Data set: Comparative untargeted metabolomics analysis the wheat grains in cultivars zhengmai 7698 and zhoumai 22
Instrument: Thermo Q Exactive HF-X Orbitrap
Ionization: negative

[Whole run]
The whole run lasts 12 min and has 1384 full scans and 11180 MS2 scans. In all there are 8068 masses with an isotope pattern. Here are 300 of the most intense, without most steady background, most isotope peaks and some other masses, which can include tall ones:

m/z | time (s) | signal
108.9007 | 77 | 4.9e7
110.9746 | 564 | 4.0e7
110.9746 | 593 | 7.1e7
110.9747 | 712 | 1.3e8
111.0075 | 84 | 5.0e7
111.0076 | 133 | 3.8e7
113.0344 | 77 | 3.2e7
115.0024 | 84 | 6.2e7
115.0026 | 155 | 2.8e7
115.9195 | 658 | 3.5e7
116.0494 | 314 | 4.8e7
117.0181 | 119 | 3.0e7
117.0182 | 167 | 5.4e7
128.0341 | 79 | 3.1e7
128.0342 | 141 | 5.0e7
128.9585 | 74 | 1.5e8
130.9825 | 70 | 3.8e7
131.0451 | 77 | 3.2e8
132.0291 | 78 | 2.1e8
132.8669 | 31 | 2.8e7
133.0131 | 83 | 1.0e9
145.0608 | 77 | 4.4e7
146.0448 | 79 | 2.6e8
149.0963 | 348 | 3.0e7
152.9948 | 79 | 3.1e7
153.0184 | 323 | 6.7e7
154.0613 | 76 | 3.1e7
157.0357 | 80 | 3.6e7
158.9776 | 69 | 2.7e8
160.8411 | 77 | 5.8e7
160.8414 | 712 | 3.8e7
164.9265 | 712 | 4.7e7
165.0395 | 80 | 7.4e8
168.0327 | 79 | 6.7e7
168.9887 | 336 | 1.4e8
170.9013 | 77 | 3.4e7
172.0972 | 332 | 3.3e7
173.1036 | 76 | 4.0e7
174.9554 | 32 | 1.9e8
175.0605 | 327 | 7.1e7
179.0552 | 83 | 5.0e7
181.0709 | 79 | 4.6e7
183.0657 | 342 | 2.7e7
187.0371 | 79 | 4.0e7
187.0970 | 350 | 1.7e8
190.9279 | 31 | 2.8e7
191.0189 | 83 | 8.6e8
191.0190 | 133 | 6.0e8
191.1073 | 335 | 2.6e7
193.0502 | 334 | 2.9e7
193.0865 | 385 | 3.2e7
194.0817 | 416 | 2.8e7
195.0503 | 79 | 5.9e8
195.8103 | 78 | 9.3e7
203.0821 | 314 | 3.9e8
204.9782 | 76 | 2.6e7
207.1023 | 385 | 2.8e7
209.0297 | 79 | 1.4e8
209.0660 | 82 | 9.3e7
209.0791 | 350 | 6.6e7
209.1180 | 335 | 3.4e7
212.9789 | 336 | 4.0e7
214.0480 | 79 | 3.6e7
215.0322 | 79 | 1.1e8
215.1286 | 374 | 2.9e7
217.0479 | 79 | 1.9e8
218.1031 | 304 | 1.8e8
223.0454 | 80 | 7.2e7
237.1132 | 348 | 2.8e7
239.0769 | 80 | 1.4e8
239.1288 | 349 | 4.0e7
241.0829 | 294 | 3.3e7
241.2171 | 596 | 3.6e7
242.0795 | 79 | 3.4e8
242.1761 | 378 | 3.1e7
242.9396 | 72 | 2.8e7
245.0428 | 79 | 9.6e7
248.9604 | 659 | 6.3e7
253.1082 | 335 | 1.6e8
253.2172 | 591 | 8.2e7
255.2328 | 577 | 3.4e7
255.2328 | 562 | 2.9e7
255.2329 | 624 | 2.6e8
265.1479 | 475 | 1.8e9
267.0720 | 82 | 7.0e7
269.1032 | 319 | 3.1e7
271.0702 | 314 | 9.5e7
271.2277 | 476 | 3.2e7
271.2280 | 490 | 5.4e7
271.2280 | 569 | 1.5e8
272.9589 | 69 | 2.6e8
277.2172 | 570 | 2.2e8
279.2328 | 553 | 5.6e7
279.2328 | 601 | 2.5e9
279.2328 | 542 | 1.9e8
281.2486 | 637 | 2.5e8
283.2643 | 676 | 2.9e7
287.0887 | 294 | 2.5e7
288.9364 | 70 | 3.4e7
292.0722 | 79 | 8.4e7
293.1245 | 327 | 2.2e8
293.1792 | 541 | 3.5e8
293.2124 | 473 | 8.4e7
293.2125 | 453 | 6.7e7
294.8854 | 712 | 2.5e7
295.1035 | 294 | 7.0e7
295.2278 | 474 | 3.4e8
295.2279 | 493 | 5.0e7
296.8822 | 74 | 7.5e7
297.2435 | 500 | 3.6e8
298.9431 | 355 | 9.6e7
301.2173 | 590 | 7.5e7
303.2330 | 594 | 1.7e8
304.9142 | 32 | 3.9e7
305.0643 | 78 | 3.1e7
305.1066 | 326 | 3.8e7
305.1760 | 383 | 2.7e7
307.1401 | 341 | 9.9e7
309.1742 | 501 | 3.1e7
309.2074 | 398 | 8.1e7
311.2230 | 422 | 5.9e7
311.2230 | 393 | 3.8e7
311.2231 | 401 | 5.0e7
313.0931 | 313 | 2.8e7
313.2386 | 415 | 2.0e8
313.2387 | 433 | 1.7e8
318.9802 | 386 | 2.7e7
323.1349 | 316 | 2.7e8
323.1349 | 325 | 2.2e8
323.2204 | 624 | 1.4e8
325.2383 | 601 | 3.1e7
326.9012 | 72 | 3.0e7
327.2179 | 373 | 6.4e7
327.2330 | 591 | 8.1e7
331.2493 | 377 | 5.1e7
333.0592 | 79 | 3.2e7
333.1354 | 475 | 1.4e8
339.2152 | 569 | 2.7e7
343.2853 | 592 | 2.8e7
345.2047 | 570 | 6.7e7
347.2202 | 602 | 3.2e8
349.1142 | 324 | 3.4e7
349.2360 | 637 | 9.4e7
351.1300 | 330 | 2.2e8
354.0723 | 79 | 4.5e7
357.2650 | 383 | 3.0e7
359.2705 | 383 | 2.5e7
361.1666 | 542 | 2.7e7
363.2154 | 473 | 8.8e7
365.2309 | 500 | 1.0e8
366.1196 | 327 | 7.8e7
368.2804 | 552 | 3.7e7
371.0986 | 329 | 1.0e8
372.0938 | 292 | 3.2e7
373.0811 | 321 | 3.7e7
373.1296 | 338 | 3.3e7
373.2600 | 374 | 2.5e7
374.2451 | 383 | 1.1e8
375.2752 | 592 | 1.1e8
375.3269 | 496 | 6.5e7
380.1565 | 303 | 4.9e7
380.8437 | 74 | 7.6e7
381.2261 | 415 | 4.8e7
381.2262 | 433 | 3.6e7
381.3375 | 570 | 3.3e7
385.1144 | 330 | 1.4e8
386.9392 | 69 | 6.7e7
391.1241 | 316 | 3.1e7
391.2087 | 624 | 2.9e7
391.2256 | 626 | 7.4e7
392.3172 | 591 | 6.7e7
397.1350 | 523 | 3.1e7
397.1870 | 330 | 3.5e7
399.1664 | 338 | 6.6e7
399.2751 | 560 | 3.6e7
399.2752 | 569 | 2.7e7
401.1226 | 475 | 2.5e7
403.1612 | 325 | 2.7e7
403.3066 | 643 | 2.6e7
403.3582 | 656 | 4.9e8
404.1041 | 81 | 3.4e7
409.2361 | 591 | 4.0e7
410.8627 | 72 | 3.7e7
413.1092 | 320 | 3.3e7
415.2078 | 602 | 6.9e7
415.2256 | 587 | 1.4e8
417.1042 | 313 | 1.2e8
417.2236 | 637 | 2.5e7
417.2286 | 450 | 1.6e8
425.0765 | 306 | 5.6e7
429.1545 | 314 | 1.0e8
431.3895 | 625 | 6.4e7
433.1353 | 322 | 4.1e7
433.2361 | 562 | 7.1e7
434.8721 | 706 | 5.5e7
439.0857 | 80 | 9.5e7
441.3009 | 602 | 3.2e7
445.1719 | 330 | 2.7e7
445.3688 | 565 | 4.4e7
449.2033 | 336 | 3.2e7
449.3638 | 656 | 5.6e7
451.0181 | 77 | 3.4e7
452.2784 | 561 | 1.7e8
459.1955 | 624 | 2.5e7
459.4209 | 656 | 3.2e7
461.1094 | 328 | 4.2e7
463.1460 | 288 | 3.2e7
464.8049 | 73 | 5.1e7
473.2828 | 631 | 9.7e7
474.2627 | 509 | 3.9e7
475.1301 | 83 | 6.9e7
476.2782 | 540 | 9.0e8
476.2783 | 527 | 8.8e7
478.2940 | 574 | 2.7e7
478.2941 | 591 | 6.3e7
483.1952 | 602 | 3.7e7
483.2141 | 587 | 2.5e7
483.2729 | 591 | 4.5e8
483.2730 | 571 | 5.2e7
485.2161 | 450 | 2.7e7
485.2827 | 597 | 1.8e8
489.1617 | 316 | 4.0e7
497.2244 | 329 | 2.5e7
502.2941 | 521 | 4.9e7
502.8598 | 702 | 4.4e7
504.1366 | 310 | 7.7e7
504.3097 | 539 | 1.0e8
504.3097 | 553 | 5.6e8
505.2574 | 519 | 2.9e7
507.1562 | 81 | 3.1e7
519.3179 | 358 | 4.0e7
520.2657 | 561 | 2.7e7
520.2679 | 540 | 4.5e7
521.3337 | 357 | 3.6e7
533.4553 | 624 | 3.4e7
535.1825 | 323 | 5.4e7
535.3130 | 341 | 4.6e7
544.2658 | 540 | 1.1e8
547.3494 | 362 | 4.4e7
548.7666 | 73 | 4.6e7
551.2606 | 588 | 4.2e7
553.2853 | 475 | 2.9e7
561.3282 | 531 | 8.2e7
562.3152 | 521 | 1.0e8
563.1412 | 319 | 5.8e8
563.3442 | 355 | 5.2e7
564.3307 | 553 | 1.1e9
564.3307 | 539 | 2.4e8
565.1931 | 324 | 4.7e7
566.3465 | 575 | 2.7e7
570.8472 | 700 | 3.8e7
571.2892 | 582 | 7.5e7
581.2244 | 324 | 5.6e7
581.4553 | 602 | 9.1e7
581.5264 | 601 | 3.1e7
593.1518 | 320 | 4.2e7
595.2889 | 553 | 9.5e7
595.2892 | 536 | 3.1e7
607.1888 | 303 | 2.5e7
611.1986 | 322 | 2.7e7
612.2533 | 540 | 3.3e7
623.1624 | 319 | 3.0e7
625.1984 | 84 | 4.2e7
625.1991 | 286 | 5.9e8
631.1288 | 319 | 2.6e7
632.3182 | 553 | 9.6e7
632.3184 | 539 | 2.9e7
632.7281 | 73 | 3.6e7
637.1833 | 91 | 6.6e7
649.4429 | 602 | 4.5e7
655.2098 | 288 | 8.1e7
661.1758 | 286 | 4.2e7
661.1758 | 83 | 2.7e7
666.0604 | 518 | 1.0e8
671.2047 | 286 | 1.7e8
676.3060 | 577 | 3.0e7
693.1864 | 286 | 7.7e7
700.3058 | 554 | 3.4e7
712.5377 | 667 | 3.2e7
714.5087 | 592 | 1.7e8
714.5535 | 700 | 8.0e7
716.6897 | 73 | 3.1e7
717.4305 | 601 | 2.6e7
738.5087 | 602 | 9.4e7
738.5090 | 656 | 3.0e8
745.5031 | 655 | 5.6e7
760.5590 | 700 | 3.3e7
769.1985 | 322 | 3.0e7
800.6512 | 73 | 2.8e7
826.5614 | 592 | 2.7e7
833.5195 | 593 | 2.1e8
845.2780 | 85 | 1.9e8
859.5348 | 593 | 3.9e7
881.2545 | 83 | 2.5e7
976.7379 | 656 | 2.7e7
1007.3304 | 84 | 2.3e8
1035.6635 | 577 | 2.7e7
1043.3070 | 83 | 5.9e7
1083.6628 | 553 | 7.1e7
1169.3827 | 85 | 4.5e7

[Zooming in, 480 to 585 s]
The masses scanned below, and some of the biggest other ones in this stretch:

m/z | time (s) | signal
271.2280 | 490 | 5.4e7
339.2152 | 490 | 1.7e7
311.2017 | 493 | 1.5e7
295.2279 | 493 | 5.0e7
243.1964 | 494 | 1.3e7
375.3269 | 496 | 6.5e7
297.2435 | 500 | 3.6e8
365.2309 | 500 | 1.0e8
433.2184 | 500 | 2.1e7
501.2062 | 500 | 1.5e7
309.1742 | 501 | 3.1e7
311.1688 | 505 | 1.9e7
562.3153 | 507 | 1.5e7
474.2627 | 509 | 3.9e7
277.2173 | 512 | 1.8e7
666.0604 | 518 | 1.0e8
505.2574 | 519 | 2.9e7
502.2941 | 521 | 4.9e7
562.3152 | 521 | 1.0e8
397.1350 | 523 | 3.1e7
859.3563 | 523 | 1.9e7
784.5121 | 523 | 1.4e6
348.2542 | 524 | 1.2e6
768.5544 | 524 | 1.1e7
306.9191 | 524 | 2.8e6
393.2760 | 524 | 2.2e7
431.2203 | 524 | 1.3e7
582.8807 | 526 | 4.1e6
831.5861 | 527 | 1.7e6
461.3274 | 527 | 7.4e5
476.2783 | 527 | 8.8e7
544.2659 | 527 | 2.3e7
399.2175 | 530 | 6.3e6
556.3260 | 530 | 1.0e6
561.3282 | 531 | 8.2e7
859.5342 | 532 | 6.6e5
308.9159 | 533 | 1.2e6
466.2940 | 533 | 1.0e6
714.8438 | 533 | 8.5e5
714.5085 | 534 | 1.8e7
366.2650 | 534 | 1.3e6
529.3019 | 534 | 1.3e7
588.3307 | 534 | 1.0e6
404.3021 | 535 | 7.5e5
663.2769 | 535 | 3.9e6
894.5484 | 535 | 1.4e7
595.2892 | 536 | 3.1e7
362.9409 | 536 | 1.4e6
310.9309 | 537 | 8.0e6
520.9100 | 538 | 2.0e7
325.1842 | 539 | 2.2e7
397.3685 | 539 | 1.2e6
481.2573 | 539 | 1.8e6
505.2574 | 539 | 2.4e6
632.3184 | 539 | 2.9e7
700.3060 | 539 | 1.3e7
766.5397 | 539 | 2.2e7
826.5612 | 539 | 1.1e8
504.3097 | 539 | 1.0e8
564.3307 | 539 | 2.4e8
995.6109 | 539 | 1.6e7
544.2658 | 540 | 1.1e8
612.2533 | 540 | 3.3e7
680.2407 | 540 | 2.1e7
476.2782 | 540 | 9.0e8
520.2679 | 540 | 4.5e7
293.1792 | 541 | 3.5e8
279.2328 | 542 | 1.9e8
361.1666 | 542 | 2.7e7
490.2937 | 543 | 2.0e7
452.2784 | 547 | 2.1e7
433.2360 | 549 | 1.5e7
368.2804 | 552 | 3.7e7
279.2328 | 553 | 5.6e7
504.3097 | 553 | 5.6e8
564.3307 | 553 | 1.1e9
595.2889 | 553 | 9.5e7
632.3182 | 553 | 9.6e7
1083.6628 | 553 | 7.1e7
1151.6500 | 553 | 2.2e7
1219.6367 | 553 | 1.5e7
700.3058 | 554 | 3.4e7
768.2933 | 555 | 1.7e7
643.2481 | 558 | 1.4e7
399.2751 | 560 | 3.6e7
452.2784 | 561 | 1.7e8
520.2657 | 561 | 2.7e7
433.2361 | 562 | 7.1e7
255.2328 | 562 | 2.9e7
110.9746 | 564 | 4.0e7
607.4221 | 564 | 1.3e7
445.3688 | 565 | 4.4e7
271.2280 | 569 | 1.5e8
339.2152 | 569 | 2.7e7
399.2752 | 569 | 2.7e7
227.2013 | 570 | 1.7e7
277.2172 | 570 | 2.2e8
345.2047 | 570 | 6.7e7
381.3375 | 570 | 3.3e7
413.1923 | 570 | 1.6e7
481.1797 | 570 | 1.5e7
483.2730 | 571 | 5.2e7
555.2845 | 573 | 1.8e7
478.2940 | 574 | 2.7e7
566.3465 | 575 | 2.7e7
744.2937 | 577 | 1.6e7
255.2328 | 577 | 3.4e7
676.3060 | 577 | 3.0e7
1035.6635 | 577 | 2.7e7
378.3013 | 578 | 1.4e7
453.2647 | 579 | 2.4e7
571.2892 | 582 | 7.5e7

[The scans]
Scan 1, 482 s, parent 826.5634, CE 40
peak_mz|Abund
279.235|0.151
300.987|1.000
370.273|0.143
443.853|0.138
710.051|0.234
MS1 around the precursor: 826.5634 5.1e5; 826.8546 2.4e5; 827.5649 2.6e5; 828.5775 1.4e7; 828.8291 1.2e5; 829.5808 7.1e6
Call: Tentative composition C45H81NO10P-. A better scan would help confirm this.

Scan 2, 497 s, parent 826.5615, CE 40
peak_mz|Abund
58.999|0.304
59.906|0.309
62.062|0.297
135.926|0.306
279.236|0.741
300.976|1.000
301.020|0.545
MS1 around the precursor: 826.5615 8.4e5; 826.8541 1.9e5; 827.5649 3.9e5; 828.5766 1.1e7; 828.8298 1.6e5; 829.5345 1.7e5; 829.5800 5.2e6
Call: Tentative composition C43H82NNaO10P-. This ion alone may not settle the call.

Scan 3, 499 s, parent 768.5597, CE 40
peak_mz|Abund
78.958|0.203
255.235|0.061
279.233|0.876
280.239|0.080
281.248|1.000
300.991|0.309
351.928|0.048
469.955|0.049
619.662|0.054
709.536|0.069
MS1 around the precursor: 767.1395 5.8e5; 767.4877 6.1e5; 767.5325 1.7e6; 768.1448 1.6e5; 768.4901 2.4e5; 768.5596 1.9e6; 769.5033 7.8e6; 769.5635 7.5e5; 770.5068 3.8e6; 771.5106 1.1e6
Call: Composition C43H79NO8P-; not identified further.

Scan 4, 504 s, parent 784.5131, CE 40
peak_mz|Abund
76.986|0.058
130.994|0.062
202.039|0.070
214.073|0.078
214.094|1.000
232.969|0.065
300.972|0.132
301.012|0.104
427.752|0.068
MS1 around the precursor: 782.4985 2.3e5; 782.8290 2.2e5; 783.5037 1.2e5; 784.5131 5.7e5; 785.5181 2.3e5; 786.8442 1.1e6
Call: Tentative composition C42H75NO10P-.

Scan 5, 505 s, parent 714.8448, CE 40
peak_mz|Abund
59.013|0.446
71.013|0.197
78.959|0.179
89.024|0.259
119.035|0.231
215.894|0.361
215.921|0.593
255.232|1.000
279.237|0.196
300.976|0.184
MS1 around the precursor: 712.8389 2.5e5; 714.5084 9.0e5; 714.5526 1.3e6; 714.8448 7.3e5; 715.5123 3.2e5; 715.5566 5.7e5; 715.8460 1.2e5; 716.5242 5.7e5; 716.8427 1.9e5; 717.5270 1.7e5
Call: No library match. No confident formula. The spectrum may be mixed.

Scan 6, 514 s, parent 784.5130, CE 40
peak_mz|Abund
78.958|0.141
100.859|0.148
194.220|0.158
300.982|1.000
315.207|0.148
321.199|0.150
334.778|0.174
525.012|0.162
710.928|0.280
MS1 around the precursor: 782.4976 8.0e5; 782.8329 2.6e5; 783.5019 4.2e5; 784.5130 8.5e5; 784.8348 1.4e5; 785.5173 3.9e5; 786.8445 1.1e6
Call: Tentative composition C42H75NO10P-. Some main peaks are unassigned, so the spectrum may be mixed.

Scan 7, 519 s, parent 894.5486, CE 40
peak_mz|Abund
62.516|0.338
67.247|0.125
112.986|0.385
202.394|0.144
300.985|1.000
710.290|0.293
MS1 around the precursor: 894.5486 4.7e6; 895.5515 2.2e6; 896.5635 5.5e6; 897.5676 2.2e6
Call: Tentative composition C46H82NNaO12P-. This ion alone may not settle the call.

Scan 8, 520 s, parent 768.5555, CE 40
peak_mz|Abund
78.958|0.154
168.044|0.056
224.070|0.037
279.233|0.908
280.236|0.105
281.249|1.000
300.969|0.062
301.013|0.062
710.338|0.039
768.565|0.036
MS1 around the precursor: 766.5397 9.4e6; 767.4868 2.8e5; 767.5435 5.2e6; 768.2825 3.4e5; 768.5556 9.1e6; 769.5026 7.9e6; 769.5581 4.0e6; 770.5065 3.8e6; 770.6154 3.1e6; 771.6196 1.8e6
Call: Tentative composition C43H79NO8P-. This ion alone may not settle the call.

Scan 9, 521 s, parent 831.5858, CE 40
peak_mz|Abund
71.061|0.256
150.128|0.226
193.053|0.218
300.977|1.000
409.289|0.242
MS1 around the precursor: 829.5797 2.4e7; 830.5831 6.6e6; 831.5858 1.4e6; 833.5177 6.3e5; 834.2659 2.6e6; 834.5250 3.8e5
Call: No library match. No confident formula.

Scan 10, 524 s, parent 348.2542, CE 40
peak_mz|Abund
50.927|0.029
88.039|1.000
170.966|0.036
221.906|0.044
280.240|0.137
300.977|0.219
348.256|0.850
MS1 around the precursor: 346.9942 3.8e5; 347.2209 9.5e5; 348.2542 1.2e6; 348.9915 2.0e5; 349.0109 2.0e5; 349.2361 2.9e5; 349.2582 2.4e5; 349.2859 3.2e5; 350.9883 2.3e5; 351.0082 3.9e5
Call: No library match. Formula candidates: C21H34NO3- 0.81. If right, neutral C21H35NO3, [M-H]-.

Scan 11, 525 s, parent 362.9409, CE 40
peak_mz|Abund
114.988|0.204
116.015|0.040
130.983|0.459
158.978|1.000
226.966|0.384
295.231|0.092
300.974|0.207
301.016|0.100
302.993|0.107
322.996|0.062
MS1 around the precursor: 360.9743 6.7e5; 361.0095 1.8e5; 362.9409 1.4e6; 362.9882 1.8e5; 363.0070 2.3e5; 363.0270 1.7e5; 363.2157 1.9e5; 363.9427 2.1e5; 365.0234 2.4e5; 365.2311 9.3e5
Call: Reads as inorganic or metal-containing ion. (p = 0.80)

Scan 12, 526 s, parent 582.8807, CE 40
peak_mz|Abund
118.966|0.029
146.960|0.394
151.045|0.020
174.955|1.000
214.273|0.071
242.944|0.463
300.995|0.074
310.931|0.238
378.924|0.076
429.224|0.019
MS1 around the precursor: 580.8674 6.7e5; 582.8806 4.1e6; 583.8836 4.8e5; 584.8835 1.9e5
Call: Reads as inorganic or metal-containing ion. (p = 0.80)

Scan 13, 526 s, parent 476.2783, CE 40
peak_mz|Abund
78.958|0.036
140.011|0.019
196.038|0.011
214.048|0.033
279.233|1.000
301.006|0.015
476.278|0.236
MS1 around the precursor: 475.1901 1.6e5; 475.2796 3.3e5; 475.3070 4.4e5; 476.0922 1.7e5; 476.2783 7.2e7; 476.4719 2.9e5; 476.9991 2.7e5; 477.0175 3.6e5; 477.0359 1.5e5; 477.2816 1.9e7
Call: Tentative composition C23H43NO7P-. A better scan would help confirm this.

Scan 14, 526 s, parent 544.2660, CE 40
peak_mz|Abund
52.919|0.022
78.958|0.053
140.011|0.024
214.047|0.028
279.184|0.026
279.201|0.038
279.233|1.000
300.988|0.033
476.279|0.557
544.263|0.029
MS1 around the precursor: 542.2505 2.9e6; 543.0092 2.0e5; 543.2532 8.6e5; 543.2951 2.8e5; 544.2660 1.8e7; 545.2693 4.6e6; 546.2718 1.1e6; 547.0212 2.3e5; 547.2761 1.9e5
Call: Composition C24H44NNaO9P-; not identified further. This ion alone may not settle the call.

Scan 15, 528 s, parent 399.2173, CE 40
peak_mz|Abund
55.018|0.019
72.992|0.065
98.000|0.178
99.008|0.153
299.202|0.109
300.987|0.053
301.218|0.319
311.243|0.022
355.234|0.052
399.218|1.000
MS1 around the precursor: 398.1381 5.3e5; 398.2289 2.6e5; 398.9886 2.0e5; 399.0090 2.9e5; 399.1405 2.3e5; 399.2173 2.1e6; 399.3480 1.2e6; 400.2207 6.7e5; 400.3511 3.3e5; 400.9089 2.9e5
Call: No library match. No confident formula.

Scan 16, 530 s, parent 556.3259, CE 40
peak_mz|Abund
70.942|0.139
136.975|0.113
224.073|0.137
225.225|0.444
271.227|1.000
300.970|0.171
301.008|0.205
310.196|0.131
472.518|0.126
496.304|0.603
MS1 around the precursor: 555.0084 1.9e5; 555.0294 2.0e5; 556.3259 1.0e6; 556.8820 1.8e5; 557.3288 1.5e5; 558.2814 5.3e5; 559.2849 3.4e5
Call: Composition C25H51NO10P-; not identified further. A better scan would help confirm this.

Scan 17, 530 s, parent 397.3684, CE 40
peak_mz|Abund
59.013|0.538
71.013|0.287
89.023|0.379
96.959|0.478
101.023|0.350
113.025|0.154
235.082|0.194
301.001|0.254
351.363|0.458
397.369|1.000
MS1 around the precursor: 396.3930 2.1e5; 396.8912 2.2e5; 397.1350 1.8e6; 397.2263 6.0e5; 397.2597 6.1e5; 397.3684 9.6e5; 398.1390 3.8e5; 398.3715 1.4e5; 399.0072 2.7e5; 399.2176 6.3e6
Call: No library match. No confident formula. The spectrum may be mixed.

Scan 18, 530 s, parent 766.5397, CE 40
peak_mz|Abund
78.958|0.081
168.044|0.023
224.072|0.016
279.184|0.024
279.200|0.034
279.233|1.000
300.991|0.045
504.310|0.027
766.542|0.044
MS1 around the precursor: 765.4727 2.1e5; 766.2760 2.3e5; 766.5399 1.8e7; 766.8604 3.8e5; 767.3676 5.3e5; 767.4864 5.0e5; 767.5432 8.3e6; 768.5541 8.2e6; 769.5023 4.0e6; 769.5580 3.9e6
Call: Composition C43H77NO8P-; not identified further.

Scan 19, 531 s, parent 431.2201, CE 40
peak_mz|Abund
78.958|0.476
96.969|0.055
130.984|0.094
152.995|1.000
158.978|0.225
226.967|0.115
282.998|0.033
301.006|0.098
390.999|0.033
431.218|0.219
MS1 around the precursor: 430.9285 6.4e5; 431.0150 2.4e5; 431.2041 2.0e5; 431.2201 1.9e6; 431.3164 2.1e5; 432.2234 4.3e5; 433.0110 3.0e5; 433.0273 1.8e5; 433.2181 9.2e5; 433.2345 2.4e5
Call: A weak lead: LPA 18:3, C21H37O7P, [M-H]-. (p = 0.57).
Peaks: 78.958: O3P-; 96.969: H2O4P-; 152.995: C3H6O5P-; 431.218: precursor

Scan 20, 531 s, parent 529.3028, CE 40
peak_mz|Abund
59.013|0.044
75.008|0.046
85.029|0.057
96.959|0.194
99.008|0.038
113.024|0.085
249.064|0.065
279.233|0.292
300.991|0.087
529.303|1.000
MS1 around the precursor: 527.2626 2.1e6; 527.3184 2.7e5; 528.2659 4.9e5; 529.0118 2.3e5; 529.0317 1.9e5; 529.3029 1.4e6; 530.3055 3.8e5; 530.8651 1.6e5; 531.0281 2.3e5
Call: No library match. No confident formula.

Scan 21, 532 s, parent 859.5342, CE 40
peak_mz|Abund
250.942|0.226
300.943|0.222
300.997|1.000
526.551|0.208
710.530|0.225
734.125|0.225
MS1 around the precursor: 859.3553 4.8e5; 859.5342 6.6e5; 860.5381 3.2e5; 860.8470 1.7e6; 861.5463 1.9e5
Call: Ion C45H80O13P-, likely [M-H]- of C45H81O13P; structure open. A better scan would help confirm this. (p = 0.70).
Peaks: 710.530: C41H74O9-•

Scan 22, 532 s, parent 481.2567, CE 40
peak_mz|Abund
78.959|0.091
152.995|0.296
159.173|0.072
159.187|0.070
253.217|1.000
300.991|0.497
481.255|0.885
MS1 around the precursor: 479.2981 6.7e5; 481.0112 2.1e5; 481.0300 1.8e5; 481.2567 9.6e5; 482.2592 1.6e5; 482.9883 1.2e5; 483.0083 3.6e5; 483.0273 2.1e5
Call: Composition C22H42O9P-; not identified further.

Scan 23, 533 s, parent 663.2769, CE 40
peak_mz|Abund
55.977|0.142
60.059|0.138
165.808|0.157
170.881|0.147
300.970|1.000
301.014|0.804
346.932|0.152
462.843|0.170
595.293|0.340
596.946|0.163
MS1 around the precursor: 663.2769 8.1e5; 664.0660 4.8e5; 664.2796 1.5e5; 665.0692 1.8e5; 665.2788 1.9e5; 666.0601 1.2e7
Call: Tentative composition C28H49NaO14P-. This ion alone may not settle the call.

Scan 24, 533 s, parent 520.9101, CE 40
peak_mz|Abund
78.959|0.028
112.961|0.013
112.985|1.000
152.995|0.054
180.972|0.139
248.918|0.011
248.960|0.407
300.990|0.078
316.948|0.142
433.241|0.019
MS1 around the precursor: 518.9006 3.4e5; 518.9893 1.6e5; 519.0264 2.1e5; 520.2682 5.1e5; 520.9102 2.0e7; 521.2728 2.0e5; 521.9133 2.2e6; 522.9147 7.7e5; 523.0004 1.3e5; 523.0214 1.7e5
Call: Reads as inorganic or metal-containing ion. (p = 0.80)

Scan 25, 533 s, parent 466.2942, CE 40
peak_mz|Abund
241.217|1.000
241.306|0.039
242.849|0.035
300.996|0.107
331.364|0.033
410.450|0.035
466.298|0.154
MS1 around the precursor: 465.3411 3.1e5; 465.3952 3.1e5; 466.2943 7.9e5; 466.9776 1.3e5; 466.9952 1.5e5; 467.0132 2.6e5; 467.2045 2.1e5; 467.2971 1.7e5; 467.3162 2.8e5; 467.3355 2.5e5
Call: Tentative composition C22H45NO7P-.

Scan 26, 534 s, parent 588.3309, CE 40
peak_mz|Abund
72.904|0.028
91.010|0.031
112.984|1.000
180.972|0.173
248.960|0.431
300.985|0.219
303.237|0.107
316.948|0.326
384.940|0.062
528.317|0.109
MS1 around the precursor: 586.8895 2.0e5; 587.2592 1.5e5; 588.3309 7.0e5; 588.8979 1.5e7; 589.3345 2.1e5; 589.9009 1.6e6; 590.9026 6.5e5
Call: Tentative composition C29H51NO9P-. This spectrum alone may not be enough to confirm it. Some main peaks are unassigned, so the spectrum may be mixed. The spectrum may be mixed.

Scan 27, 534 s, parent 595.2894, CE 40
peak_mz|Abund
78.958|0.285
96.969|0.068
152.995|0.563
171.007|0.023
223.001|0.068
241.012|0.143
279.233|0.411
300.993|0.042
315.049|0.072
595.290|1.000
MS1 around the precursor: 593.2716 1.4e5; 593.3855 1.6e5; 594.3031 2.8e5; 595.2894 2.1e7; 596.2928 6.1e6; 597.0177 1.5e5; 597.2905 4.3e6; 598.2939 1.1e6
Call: Fragments are those of a lysophosphatidylinositol. Mass fits LPI 18:2, C27H49O12P, as [M-H]-. Double-bond position and branching are not determined.
Peaks: 78.958: O3P-; 96.969: H2O4P-; 152.995: C3H6O5P-; 315.049: C16H11O7-; 595.290: precursor

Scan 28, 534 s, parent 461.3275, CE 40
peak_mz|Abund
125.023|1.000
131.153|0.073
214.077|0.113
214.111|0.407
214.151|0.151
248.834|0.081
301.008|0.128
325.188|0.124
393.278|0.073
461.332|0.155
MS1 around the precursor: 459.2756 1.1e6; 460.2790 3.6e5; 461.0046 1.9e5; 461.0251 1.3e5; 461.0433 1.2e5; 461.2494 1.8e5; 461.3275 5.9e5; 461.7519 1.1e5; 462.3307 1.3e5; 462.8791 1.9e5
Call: Tentative composition C28H45O5-. A better scan would help confirm this. (p = 0.72) The spectrum may be mixed.
Peaks: 125.023: C6H5O3-; 393.278: C27H37O2-
Structure candidates, most likely first: 2,5,7-trihydroxy-2-nonadecyl-3H-chromen-4-one, CCCCCCCCCCCCCCCCCCCC1(O)CC(=O)c2c(O)cc(O)cc2O1 as [M-H]- (0.12); Paricalcitol, CC(C=CC(C)C(C)(C)O)C1CCC2C(=CC=C3CC(O)CC(O)C3)CCCC21C as [M+HCOO]- (0.07); not listed (0.81)

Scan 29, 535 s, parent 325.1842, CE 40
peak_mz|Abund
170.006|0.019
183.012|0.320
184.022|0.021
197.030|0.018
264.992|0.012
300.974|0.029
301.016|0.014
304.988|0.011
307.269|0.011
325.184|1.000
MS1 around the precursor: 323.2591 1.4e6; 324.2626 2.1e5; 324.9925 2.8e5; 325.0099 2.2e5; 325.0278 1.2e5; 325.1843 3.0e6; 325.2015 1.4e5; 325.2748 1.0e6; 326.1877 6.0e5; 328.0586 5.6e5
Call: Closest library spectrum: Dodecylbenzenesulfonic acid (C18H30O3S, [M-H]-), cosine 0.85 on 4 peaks; too weak to name it. Formula candidates: C18H29O3S- 0.13.

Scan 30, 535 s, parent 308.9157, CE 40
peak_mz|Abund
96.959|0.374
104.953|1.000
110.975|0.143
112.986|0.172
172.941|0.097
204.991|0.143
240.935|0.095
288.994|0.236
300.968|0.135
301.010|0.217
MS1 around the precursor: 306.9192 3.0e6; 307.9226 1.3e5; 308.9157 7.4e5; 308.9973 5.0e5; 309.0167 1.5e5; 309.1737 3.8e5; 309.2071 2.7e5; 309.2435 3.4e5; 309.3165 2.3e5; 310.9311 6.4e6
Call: Reads as inorganic or metal-containing ion. (p = 0.80) The spectrum may be mixed.

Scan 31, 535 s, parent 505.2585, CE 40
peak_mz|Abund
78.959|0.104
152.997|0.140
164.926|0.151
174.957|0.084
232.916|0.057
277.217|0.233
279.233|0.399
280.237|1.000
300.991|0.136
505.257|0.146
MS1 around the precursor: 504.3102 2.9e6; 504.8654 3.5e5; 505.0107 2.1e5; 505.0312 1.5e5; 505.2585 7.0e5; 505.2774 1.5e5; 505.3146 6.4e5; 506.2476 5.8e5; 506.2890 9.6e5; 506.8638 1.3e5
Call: Composition C24H42O9P-; not identified further. A better scan would help confirm this. The spectrum may be mixed.

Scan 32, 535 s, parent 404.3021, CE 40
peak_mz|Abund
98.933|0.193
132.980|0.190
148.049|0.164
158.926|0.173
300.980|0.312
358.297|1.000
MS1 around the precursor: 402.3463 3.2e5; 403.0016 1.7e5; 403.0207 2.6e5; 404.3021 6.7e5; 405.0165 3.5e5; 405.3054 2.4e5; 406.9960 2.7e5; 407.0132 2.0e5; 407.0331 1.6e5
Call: Tentative composition C21H42NO6-. Some main peaks are unassigned, so the spectrum may be mixed.

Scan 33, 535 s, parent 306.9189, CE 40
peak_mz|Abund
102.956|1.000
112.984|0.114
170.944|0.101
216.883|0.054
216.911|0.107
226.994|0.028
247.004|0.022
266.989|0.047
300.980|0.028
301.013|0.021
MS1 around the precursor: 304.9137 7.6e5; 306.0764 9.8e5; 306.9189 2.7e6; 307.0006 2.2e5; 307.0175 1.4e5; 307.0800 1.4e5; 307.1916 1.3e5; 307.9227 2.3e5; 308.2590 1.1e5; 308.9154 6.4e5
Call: Reads as inorganic or metal-containing ion. (p = 0.80)

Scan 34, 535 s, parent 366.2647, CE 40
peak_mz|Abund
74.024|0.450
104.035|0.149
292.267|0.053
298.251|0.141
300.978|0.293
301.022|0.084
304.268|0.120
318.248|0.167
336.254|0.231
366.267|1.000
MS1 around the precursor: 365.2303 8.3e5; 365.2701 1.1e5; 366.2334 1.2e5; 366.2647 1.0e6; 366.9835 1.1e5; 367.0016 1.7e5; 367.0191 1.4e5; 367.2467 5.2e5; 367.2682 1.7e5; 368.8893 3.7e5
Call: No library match. No confident formula.

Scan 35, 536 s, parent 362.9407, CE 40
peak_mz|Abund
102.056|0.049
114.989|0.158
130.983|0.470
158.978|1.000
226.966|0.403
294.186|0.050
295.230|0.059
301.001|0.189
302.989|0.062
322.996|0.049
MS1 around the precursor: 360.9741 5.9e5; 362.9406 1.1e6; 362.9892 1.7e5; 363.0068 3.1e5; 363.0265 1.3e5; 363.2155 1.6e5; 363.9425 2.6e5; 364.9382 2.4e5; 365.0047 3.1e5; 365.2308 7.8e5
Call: Reads as inorganic or metal-containing ion. (p = 0.80)

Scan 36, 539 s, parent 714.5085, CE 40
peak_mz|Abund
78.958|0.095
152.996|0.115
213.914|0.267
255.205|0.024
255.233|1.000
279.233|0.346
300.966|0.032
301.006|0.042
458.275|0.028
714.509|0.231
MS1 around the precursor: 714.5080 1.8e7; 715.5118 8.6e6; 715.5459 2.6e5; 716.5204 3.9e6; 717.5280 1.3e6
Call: Composition C39H73NO8P-; not identified further. A better scan would help confirm this.

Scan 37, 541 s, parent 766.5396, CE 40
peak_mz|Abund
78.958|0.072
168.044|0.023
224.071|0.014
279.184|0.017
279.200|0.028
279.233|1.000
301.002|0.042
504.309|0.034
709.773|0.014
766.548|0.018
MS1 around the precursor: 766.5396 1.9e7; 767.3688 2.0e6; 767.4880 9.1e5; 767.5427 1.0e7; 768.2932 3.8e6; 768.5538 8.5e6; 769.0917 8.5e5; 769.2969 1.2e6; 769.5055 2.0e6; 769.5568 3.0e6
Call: Tentative composition C43H77NO8P-. This ion alone may not settle the call.

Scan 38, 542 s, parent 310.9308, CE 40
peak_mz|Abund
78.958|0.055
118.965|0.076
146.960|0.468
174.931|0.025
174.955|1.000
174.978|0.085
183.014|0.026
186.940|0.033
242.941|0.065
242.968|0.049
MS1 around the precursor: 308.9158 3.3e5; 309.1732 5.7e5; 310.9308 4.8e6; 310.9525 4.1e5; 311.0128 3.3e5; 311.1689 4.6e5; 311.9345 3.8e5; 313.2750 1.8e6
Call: Reads as inorganic or metal-containing ion. (p = 0.80)

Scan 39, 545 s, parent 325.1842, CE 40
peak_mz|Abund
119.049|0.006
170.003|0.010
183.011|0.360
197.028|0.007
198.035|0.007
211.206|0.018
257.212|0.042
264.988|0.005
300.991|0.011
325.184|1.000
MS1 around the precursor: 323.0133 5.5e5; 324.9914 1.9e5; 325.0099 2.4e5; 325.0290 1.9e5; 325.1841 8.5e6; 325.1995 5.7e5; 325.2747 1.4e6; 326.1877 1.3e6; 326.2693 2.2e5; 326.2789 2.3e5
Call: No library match. Formula candidates: C18H29O3S- 0.85. If right, neutral C18H30O3S, [M-H]-. Under C18H29O3S-: fragment formulas: 211.206 C14H27O-, 183.011 C8H7O3S-.

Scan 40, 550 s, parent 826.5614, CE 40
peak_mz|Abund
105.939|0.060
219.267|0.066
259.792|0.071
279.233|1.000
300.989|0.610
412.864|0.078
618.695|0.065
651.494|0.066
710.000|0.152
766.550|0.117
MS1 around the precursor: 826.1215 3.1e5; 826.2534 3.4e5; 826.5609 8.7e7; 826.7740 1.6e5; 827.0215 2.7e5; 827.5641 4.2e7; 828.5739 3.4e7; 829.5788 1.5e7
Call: Tentative composition C45H81NO10P-.

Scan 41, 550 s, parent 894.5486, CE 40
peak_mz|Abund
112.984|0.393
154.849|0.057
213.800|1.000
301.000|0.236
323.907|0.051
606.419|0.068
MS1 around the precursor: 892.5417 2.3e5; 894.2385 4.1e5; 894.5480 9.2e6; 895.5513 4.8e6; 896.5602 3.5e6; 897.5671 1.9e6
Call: Tentative composition C46H82NNaO12P-. This ion alone may not settle the call. Some main peaks are unassigned, so the spectrum may be mixed.

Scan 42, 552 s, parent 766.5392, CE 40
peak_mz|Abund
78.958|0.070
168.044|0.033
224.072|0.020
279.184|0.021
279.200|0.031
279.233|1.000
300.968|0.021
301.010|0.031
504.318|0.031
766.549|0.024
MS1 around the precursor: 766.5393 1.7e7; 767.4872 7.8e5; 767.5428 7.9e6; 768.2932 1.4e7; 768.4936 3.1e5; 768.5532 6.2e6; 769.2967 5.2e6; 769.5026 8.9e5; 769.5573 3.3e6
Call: Composition C43H77NO8P-; not identified further. A better scan would help confirm this.

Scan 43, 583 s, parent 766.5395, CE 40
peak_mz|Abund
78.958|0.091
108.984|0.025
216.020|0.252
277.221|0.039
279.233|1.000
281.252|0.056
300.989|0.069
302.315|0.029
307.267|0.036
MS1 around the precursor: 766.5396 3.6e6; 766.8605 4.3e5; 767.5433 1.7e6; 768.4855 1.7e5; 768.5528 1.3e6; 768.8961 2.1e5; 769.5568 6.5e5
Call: Composition C43H77NO8P-; not identified further. A better scan would help confirm this.

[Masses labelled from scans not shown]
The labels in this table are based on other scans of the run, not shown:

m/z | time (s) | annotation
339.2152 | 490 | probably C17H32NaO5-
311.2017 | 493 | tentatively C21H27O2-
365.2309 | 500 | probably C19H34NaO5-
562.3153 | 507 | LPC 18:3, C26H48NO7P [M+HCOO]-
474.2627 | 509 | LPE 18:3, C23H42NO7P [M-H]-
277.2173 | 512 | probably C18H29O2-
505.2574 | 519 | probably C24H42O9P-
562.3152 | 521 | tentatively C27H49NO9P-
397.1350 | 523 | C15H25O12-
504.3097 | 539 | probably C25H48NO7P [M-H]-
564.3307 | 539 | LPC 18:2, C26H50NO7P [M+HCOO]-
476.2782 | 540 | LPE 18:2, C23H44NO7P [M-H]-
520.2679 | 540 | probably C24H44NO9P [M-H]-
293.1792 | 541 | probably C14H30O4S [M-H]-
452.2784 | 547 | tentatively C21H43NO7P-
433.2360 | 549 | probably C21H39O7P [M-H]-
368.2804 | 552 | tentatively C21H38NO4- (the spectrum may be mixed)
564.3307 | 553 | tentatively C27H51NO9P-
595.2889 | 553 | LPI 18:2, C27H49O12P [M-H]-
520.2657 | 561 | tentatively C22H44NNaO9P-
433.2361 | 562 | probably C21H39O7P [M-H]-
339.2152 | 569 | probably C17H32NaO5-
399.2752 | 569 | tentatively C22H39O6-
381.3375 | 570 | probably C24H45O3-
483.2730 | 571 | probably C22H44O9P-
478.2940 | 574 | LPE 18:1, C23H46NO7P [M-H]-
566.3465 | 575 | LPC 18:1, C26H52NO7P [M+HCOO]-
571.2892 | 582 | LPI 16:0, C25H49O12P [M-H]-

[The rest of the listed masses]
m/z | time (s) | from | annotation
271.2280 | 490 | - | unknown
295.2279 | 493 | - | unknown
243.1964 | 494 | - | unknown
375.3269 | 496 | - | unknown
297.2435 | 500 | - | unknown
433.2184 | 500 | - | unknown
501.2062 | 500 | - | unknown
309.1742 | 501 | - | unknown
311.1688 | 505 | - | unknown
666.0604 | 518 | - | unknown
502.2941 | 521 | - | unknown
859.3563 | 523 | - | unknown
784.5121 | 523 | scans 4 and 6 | tentatively C42H75NO10P-
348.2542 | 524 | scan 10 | unknown
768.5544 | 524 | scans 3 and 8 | probably C43H79NO8P-
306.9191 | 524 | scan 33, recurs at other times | probably an inorganic or metal-containing ion (perhaps background, or a peak's tail)
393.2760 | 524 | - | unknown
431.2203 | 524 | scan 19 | tentatively LPA 18:3, C21H37O7P [M-H]-
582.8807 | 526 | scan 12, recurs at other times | probably an inorganic or metal-containing ion (perhaps background, or a peak's tail)
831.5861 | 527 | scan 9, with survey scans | probably an isotope peak of 828.5751
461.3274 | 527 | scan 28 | tentatively C28H45O5- (the spectrum may be mixed)
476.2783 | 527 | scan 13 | tentatively C23H43NO7P-
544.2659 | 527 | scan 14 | probably C24H44NNaO9P-
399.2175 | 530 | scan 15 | unknown
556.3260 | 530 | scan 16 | probably C25H51NO10P-
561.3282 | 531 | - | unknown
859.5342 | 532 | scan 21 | probably C45H81O13P [M-H]-
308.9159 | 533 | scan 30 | probably an inorganic or metal-containing ion
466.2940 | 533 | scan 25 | tentatively C22H45NO7P-
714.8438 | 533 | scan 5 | unknown
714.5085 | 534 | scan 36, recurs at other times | probably C39H73NO8P- (perhaps background, or a peak's tail)
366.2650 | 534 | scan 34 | unknown
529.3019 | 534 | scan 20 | unknown
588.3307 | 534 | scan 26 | tentatively C29H51NO9P- (the spectrum may be mixed)
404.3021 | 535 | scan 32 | tentatively C21H42NO6- (the spectrum may be mixed)
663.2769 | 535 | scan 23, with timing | probably [M-H+HCOONa]- of the molecule that gives 595.2892 (LPI 18:2)
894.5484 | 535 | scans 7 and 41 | tentatively C46H82NNaO12P-
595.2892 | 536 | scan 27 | LPI 18:2, C27H49O12P [M-H]-
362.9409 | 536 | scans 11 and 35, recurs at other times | probably an inorganic or metal-containing ion (perhaps background, or a peak's tail)
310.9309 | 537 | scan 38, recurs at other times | probably an inorganic or metal-containing ion (perhaps background, or a peak's tail)
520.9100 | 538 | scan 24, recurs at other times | probably an inorganic or metal-containing ion (perhaps background, or a peak's tail)
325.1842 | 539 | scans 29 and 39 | unknown
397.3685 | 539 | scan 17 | unknown
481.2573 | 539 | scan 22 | probably C22H42O9P-
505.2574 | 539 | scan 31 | probably C24H42O9P- (the spectrum may be mixed)
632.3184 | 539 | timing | probably [M+HCOO+HCOONa]- of the molecule that gives 564.3307 (LPC 18:2)
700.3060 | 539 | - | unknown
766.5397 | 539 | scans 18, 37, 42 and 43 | probably C43H77NO8P-
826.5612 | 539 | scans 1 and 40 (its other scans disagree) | tentatively C45H81NO10P-
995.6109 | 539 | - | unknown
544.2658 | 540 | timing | probably [M-H+HCOONa]- of the molecule that gives 476.2782 (LPE 18:2)
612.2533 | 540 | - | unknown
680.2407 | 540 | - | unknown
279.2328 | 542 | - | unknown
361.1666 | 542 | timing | probably [M-H+HCOONa]- of the molecule that gives 293.1792 (C14H30O4S)
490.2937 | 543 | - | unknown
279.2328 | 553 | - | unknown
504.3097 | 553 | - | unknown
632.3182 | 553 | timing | probably [M-H+HCOONa]- of the molecule that gives 564.3307 (tentatively C27H52NO9P)
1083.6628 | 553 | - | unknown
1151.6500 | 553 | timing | probably [2M+Na-2H]- of the molecule that gives 564.3307 (tentatively C27H52NO9P)
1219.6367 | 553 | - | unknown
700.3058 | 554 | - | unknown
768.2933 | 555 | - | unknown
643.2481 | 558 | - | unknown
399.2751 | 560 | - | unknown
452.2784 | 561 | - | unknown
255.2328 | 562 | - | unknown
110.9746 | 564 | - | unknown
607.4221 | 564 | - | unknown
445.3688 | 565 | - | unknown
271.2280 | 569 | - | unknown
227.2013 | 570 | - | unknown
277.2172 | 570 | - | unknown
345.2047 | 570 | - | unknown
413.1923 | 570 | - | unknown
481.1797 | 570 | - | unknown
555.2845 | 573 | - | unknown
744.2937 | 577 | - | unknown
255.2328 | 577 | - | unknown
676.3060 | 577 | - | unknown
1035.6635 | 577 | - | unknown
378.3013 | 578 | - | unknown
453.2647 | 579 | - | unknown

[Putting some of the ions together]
- At 536 s, 2 masses probably come from one molecule, LPI 18:2 (C27H49O12P): 595.2892 [M-H]- and 663.2769 [M-H+HCOONa]-.
- At 539 s, 2 masses probably come from one molecule, LPC 18:2 (C26H50NO7P): 564.3307 [M+HCOO]- and 632.3184 [M+HCOO+HCOONa]-.
- At 540 s, 2 masses probably come from one molecule, LPE 18:2 (C23H44NO7P): 476.2782 [M-H]- and 544.2658 [M-H+HCOONa]-.
- At 541 s, 2 masses probably come from one molecule, C14H30O4S: 293.1792 [M-H]- and 361.1666 [M-H+HCOONa]-.
- At 553 s, 3 masses probably come from one molecule, C27H52NO9P: 564.3307 [M-H]-, 632.3182 [M-H+HCOONa]- and 1151.6500 [2M+Na-2H]-.